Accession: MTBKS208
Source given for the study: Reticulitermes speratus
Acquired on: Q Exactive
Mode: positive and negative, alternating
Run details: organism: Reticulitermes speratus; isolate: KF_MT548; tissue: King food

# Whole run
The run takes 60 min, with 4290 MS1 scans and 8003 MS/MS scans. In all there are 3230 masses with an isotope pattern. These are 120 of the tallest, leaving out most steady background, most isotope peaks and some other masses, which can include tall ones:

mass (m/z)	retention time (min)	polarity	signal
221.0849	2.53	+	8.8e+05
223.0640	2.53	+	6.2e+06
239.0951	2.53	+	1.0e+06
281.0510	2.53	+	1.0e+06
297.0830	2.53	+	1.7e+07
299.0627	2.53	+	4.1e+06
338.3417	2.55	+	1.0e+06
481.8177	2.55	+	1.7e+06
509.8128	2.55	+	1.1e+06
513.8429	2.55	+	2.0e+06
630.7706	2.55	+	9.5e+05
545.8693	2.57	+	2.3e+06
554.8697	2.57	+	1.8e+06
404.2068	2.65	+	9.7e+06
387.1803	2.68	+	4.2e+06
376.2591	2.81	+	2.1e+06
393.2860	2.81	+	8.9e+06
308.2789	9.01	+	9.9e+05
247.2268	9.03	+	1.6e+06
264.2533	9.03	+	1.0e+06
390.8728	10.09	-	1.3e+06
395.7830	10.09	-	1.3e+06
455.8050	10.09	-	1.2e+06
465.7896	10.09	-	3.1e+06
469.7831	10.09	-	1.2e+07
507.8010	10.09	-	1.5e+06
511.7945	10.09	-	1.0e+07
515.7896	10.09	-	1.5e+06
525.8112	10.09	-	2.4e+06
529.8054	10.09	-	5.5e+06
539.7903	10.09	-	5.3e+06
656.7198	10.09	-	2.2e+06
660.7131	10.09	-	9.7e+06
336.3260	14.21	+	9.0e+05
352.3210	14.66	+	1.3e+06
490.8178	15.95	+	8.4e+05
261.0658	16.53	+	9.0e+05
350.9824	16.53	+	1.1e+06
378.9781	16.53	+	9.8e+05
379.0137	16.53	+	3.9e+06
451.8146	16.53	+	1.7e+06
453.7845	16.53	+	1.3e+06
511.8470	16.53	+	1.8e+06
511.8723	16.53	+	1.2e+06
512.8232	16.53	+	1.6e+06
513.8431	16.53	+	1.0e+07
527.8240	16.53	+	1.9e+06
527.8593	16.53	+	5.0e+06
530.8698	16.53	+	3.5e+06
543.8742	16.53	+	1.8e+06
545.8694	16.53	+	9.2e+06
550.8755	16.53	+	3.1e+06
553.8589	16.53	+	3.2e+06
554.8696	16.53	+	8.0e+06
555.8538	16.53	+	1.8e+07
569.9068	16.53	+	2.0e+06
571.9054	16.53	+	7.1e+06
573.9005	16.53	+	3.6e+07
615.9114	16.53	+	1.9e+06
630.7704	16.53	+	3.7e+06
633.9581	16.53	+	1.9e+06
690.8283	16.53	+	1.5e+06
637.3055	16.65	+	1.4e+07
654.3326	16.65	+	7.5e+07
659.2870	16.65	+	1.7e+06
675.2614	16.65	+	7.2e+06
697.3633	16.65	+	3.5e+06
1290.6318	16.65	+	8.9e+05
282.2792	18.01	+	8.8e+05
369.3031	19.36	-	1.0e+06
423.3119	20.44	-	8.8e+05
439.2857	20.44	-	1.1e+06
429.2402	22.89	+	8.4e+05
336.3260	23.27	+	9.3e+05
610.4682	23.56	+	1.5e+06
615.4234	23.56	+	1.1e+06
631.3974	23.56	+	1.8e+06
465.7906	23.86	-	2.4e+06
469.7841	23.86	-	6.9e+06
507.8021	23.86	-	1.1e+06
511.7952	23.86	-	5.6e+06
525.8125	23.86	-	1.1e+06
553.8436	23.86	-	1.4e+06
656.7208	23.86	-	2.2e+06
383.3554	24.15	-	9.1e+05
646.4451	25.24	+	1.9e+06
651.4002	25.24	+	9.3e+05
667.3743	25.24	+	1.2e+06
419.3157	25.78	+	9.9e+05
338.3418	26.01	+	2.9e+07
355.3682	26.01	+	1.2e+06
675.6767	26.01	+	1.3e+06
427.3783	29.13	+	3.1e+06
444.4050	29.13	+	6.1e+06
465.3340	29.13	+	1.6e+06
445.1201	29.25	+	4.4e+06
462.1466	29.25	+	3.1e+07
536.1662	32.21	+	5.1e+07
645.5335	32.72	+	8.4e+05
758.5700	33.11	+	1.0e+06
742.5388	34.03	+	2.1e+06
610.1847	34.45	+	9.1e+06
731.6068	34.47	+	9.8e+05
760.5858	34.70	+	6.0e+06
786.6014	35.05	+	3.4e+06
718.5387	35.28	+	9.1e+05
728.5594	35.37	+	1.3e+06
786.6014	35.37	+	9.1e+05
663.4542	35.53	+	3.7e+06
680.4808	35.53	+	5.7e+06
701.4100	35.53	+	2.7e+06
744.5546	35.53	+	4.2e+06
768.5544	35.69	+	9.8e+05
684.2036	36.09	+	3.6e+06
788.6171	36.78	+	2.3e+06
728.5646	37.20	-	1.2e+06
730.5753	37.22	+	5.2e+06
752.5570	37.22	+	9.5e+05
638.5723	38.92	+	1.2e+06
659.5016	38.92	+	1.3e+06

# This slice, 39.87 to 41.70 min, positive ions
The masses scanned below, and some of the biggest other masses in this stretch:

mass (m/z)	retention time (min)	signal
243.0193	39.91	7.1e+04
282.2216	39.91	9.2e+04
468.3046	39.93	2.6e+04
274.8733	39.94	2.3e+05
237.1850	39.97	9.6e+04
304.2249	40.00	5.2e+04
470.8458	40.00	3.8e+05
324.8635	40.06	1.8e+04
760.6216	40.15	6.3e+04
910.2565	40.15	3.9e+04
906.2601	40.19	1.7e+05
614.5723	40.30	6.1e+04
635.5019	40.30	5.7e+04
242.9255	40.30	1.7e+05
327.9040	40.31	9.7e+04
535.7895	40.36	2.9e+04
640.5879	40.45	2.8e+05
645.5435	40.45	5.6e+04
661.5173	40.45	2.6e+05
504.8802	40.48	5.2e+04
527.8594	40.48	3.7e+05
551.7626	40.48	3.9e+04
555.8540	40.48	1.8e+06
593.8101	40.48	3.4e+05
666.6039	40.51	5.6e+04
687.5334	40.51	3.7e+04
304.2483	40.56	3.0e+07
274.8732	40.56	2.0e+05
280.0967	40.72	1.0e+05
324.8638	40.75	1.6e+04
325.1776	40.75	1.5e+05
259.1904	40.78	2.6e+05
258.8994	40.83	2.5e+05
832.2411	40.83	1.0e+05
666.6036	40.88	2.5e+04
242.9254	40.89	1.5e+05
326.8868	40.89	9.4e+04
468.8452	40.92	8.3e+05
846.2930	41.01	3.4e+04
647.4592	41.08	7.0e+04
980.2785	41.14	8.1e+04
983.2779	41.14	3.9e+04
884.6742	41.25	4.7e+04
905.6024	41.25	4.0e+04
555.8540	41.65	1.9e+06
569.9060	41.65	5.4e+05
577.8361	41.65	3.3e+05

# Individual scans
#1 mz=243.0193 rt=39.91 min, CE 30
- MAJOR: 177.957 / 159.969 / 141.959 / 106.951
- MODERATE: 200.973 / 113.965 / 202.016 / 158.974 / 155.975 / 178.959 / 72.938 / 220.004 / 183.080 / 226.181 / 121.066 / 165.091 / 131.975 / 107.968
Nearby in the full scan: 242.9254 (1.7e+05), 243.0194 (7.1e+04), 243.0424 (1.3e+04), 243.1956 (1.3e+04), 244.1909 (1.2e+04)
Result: Reads as inorganic or metal-containing ion. The spectrum may be mixed.

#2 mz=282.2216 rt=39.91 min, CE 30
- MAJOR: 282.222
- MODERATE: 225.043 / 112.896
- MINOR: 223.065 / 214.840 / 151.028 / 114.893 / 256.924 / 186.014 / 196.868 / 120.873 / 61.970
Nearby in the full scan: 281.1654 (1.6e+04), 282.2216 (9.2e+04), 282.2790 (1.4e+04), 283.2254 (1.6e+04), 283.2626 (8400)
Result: Reads as siloxane background ion.

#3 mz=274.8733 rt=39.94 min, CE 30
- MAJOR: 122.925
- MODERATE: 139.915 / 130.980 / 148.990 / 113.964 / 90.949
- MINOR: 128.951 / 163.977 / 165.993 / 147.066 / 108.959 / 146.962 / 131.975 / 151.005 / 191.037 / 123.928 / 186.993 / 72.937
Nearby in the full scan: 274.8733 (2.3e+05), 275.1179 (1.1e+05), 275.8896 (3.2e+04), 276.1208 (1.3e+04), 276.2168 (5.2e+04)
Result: Reads as inorganic or metal-containing ion.

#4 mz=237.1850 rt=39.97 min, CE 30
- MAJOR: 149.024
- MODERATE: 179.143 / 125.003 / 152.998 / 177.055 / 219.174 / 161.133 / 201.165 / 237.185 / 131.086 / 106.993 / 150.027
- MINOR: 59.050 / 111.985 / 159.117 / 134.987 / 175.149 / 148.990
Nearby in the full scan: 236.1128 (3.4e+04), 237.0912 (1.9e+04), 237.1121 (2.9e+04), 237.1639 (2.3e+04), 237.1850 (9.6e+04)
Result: Likely formula C15H24O2 ([M+H]+, ion C15H25O2+). Much of the strong signal is not assigned to this ion. The spectrum may be mixed.

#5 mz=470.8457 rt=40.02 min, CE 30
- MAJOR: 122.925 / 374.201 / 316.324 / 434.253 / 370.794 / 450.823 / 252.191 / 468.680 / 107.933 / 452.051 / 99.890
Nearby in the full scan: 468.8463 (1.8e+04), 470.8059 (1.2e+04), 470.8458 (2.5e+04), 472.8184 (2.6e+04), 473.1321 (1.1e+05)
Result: Reads as inorganic or metal-containing ion. This scan alone may not settle the call.

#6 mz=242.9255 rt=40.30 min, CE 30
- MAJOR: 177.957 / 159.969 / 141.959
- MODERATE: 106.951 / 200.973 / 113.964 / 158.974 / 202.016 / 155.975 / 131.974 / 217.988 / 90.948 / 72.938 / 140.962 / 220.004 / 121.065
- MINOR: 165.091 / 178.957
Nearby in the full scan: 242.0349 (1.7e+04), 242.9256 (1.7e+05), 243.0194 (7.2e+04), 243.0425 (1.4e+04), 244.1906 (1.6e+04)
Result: Reads as inorganic or metal-containing ion.

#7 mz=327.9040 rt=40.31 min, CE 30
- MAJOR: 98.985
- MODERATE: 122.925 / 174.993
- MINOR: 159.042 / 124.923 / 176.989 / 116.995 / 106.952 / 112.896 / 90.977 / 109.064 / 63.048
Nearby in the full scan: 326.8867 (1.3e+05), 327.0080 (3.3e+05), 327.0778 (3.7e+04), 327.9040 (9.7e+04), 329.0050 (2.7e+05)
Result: Reads as inorganic or metal-containing ion.

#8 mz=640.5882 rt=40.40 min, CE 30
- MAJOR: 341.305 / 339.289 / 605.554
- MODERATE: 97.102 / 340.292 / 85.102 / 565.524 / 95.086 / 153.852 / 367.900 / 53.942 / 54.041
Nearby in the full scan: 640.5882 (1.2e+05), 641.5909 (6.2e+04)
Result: Peaks explained: 97.102 C7H13+, 95.086 C7H11+, 85.102 C6H13+. The ion is C39H78NO5+.

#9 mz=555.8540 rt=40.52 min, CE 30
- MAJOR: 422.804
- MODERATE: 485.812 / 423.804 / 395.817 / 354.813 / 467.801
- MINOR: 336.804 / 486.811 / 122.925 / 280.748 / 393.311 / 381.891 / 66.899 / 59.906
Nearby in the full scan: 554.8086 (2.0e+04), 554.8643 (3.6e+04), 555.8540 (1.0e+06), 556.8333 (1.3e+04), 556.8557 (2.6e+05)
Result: Reads as inorganic or metal-containing ion.

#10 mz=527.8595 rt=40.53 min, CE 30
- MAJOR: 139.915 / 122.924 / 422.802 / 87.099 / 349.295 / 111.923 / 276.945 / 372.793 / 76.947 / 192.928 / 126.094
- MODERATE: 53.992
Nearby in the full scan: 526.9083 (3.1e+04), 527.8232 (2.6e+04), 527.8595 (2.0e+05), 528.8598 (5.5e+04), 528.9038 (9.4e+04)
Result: Reads as inorganic or metal-containing ion.

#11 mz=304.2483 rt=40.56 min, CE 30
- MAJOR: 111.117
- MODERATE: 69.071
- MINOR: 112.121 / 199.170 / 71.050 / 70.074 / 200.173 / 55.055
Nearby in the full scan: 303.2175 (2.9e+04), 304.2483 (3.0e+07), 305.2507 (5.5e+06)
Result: Fragment formulas: 111.117 C8H15+, 69.071 C5H9+. Likely 2,2,4-Trimethyl-1,3-pentadienol diisobutyrate, CC(C)C(=O)OCC(C)(C)C(OC(=O)C(C)C)C(C)C (C16H30O4, [M+NH4]+). Class: Carboxylic acids and derivatives.
Structure candidates for C16H30O4 [M+NH4]+, most likely first:
  2,2,4-Trimethyl-1,3-pentadienol diisobutyrate, CC(C)C(=O)OCC(C)(C)C(OC(=O)C(C)C)C(C)C, p=87%
  (3-butanoyloxy-2,2,4-trimethylpentyl) butanoate, CCCC(=O)OCC(C)(C)C(OC(=O)CCC)C(C)C, p=4%
  none of these, p=9%

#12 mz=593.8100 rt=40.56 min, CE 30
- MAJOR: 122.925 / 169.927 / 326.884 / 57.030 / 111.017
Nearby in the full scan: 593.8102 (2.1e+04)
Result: Reads as inorganic or metal-containing ion.

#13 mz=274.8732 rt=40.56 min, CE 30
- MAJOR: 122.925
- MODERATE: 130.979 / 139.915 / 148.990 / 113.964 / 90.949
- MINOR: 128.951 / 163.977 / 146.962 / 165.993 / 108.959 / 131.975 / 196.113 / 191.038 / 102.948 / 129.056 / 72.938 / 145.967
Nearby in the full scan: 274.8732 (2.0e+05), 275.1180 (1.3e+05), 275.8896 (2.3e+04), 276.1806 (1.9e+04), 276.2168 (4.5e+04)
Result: Reads as inorganic or metal-containing ion.

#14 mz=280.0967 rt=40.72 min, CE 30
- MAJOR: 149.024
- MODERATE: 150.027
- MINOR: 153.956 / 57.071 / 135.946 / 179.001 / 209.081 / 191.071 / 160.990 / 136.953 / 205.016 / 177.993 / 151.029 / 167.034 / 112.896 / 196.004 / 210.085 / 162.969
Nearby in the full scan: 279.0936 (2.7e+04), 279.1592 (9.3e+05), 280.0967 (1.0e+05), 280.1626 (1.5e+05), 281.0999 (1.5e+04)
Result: Tentative formulas, best first: C17H14NO3+ 0.56. If right, neutral C17H13NO3, [M+H]+. The spectrum may be mixed.

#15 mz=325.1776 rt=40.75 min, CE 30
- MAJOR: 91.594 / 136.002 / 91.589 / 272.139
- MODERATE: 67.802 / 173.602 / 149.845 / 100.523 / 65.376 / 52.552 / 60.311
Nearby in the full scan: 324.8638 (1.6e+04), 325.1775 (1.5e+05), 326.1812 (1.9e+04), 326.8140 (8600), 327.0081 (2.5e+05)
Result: The ion is C16H30KO4+. Another ion of the same compound would help confirm this. Much of the strong signal is not assigned to this ion.

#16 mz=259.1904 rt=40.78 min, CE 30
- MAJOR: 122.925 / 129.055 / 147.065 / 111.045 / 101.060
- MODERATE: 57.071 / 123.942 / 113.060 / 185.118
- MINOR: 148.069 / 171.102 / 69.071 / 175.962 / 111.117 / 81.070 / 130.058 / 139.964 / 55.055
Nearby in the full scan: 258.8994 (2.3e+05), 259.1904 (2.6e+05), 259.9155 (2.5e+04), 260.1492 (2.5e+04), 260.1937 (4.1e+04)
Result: Assigned product ions: 147.065 C6H11O4+, 129.055 C6H9O3+. The ion is C14H27O4+. Class: Fatty Acyls. The spectrum may be mixed.

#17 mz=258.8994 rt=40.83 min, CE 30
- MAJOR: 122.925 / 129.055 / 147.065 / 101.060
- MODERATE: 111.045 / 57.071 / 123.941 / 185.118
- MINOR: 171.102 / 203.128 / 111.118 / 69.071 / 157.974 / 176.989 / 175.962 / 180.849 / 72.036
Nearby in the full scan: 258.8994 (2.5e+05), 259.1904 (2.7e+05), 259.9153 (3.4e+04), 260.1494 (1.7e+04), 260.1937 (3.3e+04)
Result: Unknown. The spectrum may be mixed.

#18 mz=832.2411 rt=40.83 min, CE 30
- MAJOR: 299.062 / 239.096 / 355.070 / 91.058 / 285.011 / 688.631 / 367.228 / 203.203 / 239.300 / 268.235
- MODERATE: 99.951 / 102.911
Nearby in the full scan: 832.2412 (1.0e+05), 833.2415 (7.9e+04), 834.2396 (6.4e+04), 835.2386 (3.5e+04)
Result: Reads as siloxane background ion. This scan alone may not settle the call.

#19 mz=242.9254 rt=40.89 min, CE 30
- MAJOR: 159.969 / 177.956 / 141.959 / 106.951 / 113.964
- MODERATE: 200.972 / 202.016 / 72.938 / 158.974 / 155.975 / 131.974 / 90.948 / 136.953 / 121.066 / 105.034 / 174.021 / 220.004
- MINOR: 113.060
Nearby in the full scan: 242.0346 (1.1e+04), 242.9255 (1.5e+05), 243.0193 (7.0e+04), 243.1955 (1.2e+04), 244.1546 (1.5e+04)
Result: Reads as inorganic or metal-containing ion.

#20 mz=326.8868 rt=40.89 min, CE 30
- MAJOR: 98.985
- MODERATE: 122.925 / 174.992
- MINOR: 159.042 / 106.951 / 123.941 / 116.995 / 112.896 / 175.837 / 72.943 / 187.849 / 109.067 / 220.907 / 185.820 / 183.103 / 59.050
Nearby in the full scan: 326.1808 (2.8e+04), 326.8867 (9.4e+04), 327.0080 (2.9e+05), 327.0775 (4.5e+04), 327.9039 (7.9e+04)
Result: Reads as inorganic or metal-containing ion. The spectrum may be mixed.

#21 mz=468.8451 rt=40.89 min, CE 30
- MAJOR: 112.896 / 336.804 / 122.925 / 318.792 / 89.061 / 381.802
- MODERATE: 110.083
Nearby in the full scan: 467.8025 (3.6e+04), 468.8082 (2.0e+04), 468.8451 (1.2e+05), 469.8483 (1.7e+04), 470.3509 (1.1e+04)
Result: Reads as inorganic or metal-containing ion.

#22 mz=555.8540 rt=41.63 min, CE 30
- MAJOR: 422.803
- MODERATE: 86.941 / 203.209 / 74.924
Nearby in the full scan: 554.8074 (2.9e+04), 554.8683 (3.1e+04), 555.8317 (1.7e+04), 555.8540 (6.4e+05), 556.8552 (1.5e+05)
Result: Reads as inorganic or metal-containing ion.

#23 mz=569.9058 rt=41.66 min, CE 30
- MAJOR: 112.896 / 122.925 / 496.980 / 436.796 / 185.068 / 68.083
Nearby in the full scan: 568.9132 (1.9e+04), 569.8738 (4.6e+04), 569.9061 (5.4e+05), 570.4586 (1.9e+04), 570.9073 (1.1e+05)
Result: Reads as inorganic or metal-containing ion.

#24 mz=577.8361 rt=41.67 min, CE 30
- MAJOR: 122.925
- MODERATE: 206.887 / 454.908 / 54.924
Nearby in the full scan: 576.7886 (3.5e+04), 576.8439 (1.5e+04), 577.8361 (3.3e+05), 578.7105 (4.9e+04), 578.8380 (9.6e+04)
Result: Reads as inorganic or metal-containing ion.

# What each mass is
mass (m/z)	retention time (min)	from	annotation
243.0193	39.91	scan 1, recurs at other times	probably an inorganic or metal-containing ion (perhaps background, or a peak's tail)
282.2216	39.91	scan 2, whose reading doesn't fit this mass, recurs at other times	no label (perhaps background, or a peak's tail)
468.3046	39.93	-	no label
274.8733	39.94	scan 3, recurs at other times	probably an inorganic or metal-containing ion (perhaps background, or a peak's tail)
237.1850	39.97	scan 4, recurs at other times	probably C15H24O2 [M+H]+ (the spectrum may be mixed) (perhaps background, or a peak's tail)
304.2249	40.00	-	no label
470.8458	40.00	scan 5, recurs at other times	probably an inorganic or metal-containing ion (perhaps background, or a peak's tail)
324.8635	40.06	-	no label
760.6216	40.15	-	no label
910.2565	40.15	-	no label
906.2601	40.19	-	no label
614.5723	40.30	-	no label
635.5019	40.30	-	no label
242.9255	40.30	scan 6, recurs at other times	probably an inorganic or metal-containing ion (perhaps background, or a peak's tail)
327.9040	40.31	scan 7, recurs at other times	probably an inorganic or metal-containing ion (perhaps background, or a peak's tail)
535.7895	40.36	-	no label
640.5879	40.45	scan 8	probably C39H78NO5+, which with 645.5435 and 661.5173 fits [M+NH4]+ of C39H74O5
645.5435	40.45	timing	probably [M+Na]+ of the molecule that gives 640.5879 (C39H74O5)
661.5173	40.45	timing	probably [M+K]+ of the molecule that gives 640.5879 (C39H74O5)
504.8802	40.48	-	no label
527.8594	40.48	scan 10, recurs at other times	probably an inorganic or metal-containing ion (perhaps background, or a peak's tail)
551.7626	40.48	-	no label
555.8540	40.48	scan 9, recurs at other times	probably an inorganic or metal-containing ion (perhaps background, or a peak's tail)
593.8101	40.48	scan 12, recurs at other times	probably an inorganic or metal-containing ion (perhaps background, or a peak's tail)
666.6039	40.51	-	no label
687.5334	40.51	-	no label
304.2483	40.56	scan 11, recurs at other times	likely 2,2,4-Trimethyl-1,3-pentadienol diisobutyrate, C16H30O4 [M+NH4]+, usually a lab contaminant (perhaps background, or a peak's tail)
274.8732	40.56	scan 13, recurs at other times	probably an inorganic or metal-containing ion (perhaps background, or a peak's tail)
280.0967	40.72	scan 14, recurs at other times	no label (perhaps background, or a peak's tail)
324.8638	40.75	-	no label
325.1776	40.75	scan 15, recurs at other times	probably C16H30KO4+ (the spectrum may be mixed) (perhaps background, or a peak's tail)
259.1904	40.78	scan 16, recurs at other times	C14H27O4+ (the spectrum may be mixed) (perhaps background, or a peak's tail)
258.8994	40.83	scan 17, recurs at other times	no label (perhaps background, or a peak's tail)
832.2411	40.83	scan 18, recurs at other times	probably a siloxane background ion (perhaps background, or a peak's tail)
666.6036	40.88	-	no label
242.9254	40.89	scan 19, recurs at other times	probably an inorganic or metal-containing ion (perhaps background, or a peak's tail)
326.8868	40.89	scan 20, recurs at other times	probably an inorganic or metal-containing ion (perhaps background, or a peak's tail)
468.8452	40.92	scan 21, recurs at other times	probably an inorganic or metal-containing ion (perhaps background, or a peak's tail)
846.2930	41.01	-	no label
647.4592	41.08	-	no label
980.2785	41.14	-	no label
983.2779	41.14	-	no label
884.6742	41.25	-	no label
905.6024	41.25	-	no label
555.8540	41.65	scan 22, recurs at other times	probably an inorganic or metal-containing ion (perhaps background, or a peak's tail)
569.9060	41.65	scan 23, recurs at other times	probably an inorganic or metal-containing ion (perhaps background, or a peak's tail)
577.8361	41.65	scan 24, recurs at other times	probably an inorganic or metal-containing ion (perhaps background, or a peak's tail)

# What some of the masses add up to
- At 40.45 min, 3 masses probably come from one molecule, C39H74O5: 640.5879 [M+NH4]+, 645.5435 [M+Na]+ and 661.5173 [M+K]+.